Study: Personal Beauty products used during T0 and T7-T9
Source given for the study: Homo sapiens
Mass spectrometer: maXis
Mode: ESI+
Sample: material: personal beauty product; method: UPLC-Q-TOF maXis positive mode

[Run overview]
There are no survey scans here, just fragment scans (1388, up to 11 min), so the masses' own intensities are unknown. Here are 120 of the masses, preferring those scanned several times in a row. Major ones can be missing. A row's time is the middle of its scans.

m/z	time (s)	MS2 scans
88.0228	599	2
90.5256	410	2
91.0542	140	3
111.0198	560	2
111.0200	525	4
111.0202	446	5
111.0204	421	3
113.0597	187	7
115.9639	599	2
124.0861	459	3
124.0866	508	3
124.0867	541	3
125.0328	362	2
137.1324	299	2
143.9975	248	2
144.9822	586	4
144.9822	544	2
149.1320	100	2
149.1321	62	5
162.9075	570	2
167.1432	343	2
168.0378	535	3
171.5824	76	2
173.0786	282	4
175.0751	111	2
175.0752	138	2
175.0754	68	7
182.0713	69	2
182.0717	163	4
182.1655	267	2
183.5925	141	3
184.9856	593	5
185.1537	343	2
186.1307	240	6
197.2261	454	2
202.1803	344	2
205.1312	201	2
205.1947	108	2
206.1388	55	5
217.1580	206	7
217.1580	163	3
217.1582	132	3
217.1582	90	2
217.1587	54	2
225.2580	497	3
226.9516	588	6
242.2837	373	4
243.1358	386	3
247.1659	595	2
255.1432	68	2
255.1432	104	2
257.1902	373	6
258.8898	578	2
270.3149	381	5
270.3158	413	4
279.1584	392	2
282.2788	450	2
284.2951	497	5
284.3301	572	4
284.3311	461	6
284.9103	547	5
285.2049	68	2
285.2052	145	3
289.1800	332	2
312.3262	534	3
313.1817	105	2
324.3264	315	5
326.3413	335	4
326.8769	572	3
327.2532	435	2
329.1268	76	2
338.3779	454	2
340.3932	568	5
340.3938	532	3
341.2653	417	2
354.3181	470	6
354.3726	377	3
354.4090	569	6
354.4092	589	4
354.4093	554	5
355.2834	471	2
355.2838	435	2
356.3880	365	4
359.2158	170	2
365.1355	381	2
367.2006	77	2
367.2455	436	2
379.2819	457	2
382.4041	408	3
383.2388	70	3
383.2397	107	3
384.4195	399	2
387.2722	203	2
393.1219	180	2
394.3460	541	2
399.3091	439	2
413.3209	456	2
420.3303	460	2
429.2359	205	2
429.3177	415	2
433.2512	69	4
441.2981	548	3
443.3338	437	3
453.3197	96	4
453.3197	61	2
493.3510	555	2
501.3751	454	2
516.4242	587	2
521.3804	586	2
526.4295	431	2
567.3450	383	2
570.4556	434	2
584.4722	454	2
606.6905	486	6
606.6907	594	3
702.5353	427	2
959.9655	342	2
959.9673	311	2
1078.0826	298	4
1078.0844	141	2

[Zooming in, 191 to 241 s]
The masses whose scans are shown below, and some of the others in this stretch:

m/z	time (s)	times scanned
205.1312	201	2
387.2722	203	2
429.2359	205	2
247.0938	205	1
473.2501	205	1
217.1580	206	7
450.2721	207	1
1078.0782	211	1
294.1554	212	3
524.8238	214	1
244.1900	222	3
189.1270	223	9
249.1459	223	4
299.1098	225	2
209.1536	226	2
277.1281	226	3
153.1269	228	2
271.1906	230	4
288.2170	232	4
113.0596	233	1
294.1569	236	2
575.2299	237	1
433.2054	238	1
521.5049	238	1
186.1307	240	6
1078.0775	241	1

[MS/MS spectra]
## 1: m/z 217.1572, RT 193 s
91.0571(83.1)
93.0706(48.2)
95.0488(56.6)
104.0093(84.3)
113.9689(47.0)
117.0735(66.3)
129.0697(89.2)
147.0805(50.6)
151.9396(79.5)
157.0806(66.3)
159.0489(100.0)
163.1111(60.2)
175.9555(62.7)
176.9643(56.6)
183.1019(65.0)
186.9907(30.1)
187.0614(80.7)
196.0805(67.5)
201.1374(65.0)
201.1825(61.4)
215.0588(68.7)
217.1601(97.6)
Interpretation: Tentative composition C15H21O+. This scan alone may not settle the call. Much of the strong signal is not assigned to this ion.

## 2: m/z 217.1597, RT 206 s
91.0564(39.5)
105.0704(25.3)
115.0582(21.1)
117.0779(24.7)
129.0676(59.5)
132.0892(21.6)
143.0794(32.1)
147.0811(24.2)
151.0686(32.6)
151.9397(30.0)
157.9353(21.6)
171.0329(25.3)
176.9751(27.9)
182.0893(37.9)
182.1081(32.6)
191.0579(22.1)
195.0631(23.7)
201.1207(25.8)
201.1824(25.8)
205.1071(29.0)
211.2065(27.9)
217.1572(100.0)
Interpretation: Tentative composition C15H21O+. This scan alone may not settle the call. Much of the strong signal is not assigned to this ion.

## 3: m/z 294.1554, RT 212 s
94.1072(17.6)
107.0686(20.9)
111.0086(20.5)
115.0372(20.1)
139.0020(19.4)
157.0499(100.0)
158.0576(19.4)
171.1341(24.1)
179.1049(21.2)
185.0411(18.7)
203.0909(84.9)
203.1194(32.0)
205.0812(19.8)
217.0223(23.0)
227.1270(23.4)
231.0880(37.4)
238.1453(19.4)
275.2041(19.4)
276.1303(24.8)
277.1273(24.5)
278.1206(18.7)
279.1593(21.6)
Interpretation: Tentatively Triethyl citrate, CCOC(=O)CC(O)(CC(=O)OCC)C(=O)OCC or a related isomer (C12H20O7, [M+NH4]+).

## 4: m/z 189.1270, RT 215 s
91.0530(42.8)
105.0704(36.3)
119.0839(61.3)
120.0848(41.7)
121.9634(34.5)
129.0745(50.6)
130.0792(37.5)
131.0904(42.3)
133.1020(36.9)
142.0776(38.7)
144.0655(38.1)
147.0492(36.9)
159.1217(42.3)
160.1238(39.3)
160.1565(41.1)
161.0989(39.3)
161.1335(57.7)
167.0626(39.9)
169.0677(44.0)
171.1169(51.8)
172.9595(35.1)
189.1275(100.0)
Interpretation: The ion is C13H17O+. Much of the strong signal is not assigned to this ion.

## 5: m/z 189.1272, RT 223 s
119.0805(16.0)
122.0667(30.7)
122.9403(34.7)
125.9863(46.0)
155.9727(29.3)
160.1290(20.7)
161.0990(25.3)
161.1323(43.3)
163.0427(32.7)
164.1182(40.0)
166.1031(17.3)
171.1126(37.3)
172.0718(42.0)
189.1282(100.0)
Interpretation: The ion is C13H17O+. This scan alone may not settle the call. Much of the strong signal is not assigned to this ion.

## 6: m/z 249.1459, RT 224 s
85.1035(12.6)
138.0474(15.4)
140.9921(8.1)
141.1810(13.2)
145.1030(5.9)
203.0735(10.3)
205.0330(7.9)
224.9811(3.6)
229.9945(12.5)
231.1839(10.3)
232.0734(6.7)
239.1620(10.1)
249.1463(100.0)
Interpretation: Tentative composition C13H22NaO3+. This ion alone may not settle the call.

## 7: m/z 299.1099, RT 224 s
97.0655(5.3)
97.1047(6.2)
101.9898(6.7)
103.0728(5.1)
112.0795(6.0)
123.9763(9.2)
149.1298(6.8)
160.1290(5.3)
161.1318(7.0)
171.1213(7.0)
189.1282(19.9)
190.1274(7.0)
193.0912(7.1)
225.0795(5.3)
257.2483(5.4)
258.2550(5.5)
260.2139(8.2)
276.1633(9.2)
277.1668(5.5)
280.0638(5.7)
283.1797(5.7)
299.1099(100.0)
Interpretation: Tentative composition C12H20NaO7+. This scan alone may not settle the call.

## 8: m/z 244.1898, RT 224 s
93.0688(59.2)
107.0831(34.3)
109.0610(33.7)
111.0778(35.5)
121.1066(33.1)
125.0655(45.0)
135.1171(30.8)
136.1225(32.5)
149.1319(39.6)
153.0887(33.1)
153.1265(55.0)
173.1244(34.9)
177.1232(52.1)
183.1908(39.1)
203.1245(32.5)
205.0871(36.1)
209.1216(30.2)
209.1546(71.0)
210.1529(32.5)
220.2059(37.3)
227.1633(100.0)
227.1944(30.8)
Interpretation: Tentative composition C13H26NO3+. Much of the strong signal is not assigned to this ion.

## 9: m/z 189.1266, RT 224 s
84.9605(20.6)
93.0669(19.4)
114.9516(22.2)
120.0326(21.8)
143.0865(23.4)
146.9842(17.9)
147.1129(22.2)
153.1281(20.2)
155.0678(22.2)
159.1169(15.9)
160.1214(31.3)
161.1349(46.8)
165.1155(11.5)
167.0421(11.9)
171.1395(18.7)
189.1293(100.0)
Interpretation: Losses from the precursor: CH2O to 159.1169. Low-mass fragments fit 159.1169 C12H15+, 143.0865 C11H11+. Formula: undetermined. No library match.

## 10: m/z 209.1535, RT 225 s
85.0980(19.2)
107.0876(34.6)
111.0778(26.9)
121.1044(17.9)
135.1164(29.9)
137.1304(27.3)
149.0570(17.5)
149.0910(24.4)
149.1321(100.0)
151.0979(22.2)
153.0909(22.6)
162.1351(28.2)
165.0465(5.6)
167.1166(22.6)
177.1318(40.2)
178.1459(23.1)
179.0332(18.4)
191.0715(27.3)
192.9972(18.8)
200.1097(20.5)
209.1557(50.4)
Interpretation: Losses from the precursor: C4H8 to 153.0909, C2H4O2 to 149.1321. Formula: undetermined. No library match.

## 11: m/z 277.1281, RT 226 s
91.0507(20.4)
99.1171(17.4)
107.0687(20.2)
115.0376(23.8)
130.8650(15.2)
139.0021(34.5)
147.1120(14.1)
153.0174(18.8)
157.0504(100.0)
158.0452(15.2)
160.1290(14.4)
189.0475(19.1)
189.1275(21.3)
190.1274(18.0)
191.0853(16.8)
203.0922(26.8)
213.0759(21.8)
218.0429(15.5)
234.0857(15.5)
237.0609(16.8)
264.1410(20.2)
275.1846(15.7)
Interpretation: [M+H]+ of C12H20O7; best candidate, uncertain: Triethyl citrate, CCOC(=O)CC(O)(CC(=O)OCC)C(=O)OCC.

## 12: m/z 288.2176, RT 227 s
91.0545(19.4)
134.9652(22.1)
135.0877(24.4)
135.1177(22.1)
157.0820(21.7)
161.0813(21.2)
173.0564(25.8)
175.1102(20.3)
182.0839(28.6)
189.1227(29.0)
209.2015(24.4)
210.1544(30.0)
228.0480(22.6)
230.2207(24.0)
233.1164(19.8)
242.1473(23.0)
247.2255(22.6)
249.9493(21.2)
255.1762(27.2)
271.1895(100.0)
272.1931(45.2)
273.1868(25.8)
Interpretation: Tentative composition C15H30NO4+. Much of the strong signal is not assigned to this ion.

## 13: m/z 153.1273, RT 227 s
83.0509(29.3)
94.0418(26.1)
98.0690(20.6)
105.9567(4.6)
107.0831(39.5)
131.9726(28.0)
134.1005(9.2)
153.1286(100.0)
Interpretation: Tentative composition C10H17O+. May be an in-source fragment.

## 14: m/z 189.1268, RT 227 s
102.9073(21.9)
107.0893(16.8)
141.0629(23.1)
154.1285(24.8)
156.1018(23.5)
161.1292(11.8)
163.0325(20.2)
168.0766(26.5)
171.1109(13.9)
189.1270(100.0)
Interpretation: The ion is C13H17O+. This scan alone may not settle the call. Much of the strong signal is not assigned to this ion.

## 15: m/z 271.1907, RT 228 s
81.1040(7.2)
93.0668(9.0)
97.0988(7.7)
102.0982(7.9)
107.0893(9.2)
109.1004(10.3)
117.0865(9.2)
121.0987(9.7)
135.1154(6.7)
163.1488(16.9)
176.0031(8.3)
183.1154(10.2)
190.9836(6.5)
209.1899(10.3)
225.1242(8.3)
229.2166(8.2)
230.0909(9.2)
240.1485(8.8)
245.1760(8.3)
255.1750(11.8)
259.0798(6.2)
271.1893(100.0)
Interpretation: Tentative composition C15H27O4+.

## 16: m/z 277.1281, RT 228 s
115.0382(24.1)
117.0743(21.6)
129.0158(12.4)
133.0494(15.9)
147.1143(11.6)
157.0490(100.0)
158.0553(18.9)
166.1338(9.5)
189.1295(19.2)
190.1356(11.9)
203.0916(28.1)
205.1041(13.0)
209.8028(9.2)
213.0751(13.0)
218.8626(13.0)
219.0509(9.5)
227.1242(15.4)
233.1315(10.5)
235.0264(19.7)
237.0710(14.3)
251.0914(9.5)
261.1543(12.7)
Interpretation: [M+H]+ of C12H20O7; best candidate, uncertain: Triethyl citrate, CCOC(=O)CC(O)(CC(=O)OCC)C(=O)OCC.

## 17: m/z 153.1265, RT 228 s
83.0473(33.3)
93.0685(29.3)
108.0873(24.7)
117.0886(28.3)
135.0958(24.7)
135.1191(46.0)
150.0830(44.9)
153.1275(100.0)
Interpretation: Tentative composition C10H17O+. May be an in-source fragment.

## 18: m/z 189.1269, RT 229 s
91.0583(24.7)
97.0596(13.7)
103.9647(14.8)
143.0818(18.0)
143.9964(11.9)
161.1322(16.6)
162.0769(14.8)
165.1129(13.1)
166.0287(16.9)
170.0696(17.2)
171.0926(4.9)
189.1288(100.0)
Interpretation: Losses from the precursor: CO to 161.1322. Low-mass fragments fit 161.1322 C12H17+. Formula: undetermined. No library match.

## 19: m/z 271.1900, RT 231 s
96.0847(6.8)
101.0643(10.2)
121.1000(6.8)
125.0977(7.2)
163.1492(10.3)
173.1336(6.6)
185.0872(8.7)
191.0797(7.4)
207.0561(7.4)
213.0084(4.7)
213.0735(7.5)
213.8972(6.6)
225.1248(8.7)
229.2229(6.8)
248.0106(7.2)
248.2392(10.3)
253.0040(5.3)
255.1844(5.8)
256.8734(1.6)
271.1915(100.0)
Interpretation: [M+H]+ of C15H26O4, probably Ethylene brassylate, O=C1CCCCCCCCCCCC(=O)OCCO1.

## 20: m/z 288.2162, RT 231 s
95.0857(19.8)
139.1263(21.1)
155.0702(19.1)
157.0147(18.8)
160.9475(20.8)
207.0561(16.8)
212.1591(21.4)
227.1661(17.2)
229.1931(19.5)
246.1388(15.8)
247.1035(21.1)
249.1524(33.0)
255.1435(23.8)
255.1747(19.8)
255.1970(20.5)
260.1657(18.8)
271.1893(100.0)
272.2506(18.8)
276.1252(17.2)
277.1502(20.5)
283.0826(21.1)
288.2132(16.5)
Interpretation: Tentative composition C15H30NO4+. Much of the strong signal is not assigned to this ion.

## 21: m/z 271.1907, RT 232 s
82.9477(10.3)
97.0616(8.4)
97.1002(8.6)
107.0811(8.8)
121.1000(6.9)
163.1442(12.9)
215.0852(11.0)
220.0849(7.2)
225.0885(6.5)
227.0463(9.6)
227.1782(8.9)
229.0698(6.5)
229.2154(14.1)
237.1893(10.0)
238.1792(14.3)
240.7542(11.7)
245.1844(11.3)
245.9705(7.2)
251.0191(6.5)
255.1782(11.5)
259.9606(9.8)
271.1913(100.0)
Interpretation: Tentative composition C15H27O4+.

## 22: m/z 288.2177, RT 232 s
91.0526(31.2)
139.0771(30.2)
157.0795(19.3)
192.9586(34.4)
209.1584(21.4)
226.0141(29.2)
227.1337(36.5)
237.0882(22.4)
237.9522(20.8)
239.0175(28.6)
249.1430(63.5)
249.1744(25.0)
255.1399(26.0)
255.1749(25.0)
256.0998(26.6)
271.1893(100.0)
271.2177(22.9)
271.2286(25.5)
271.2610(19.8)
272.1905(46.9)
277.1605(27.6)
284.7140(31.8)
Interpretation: Tentative composition C15H30NO4+. Much of the strong signal is not assigned to this ion.

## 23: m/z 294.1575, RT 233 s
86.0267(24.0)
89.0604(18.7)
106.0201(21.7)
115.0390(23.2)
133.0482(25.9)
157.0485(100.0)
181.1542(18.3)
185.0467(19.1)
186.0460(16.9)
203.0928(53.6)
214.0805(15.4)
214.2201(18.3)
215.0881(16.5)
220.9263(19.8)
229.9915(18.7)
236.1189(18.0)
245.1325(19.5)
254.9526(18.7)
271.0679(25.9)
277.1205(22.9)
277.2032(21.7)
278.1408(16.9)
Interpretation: Losses from the precursor: C3H9NO2 to 203.0928. Low-mass fragments fit 115.0390 C5H7O3+, 89.0604 C4H9O2+. Possible markers: 89.0604 (polyethylene glycol unit). Formula: undetermined. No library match.

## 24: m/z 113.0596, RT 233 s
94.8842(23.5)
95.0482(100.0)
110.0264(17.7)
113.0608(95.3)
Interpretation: Ion C6H9O2+, likely [M+H]+ of C6H8O2; structure open. Estimated probability 0.86.
Ranked candidates for C6H8O2 [M+H]+: Parasorbic acid, CC1CC=CC(=O)O1, p=25%; 1,2-Dihydrocatechol, OC1C=CC=CC1O, p=4%; other, p=71%
Peak formulas, by exact mass: m/z 113.0608 C6H9O2+ (precursor); m/z 95.0482 C6H7O+

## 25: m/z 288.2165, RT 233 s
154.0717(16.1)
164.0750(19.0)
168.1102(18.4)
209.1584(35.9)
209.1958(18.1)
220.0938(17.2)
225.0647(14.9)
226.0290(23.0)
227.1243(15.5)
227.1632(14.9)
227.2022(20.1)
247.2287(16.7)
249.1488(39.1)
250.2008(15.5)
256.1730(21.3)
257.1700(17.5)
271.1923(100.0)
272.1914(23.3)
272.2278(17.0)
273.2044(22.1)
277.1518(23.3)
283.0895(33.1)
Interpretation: Tentative composition C15H30NO4+. Much of the strong signal is not assigned to this ion.

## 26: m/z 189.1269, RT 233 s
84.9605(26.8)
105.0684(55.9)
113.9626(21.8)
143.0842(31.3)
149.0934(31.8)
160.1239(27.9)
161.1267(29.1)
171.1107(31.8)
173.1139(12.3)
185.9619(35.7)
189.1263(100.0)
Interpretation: Tentative composition C11H18NaO+. This ion alone may not settle the call.

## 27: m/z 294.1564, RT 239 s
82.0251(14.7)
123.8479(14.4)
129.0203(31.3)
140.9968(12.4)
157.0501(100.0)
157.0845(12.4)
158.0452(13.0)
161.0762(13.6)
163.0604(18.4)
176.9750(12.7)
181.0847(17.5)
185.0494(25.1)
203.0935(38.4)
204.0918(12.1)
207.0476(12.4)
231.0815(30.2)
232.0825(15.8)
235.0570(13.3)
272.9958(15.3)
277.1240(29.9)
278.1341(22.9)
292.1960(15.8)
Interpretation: Tentative composition C12H24NO7+. This ion alone may not settle the call. Estimated probability 0.74.
Peak formulas, by exact mass: m/z 232.0825 C9H14NO6+; m/z 181.0847 C10H13O3+; m/z 163.0604 C6H11O5+; m/z 158.0452 C6H8NO4+; m/z 157.0845 C8H13O3+; m/z 157.0501 C7H9O4+

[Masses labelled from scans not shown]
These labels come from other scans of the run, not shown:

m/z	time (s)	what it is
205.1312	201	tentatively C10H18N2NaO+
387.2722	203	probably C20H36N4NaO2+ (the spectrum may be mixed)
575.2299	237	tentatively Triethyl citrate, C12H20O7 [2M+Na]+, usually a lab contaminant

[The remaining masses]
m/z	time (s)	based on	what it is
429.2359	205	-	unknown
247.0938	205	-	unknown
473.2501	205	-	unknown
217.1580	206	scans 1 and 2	tentatively C15H21O+ (the spectrum may be mixed)
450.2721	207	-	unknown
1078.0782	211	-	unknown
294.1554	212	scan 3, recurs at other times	tentatively Triethyl citrate or an isomer, C12H20O7 [M+NH4]+, usually a lab contaminant (perhaps background, or a peak's tail)
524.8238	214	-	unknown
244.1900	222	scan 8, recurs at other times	tentatively C13H26NO3+ (the spectrum may be mixed) (perhaps background, or a peak's tail)
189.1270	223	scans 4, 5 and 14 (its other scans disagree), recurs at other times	probably C13H17O+ (the spectrum may be mixed) (perhaps background, or a peak's tail)
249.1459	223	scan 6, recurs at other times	tentatively C13H22NaO3+ (perhaps background, or a peak's tail)
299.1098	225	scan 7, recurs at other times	tentatively C12H20NaO7+ (perhaps background, or a peak's tail)
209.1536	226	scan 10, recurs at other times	unknown (perhaps background, or a peak's tail)
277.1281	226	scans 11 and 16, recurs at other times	tentatively Triethyl citrate, C12H20O7 [M+H]+, usually a lab contaminant (perhaps background, or a peak's tail)
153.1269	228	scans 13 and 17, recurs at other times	tentatively C10H17O+ (perhaps background, or a peak's tail)
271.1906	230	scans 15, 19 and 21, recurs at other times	likely Ethylene brassylate, C15H26O4 [M+H]+ (perhaps background, or a peak's tail)
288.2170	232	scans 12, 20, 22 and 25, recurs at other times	tentatively C15H30NO4+ (the spectrum may be mixed) (perhaps background, or a peak's tail)
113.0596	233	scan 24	probably C6H8O2 [M+H]+
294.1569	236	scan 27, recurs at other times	tentatively C12H24NO7+ (perhaps background, or a peak's tail)
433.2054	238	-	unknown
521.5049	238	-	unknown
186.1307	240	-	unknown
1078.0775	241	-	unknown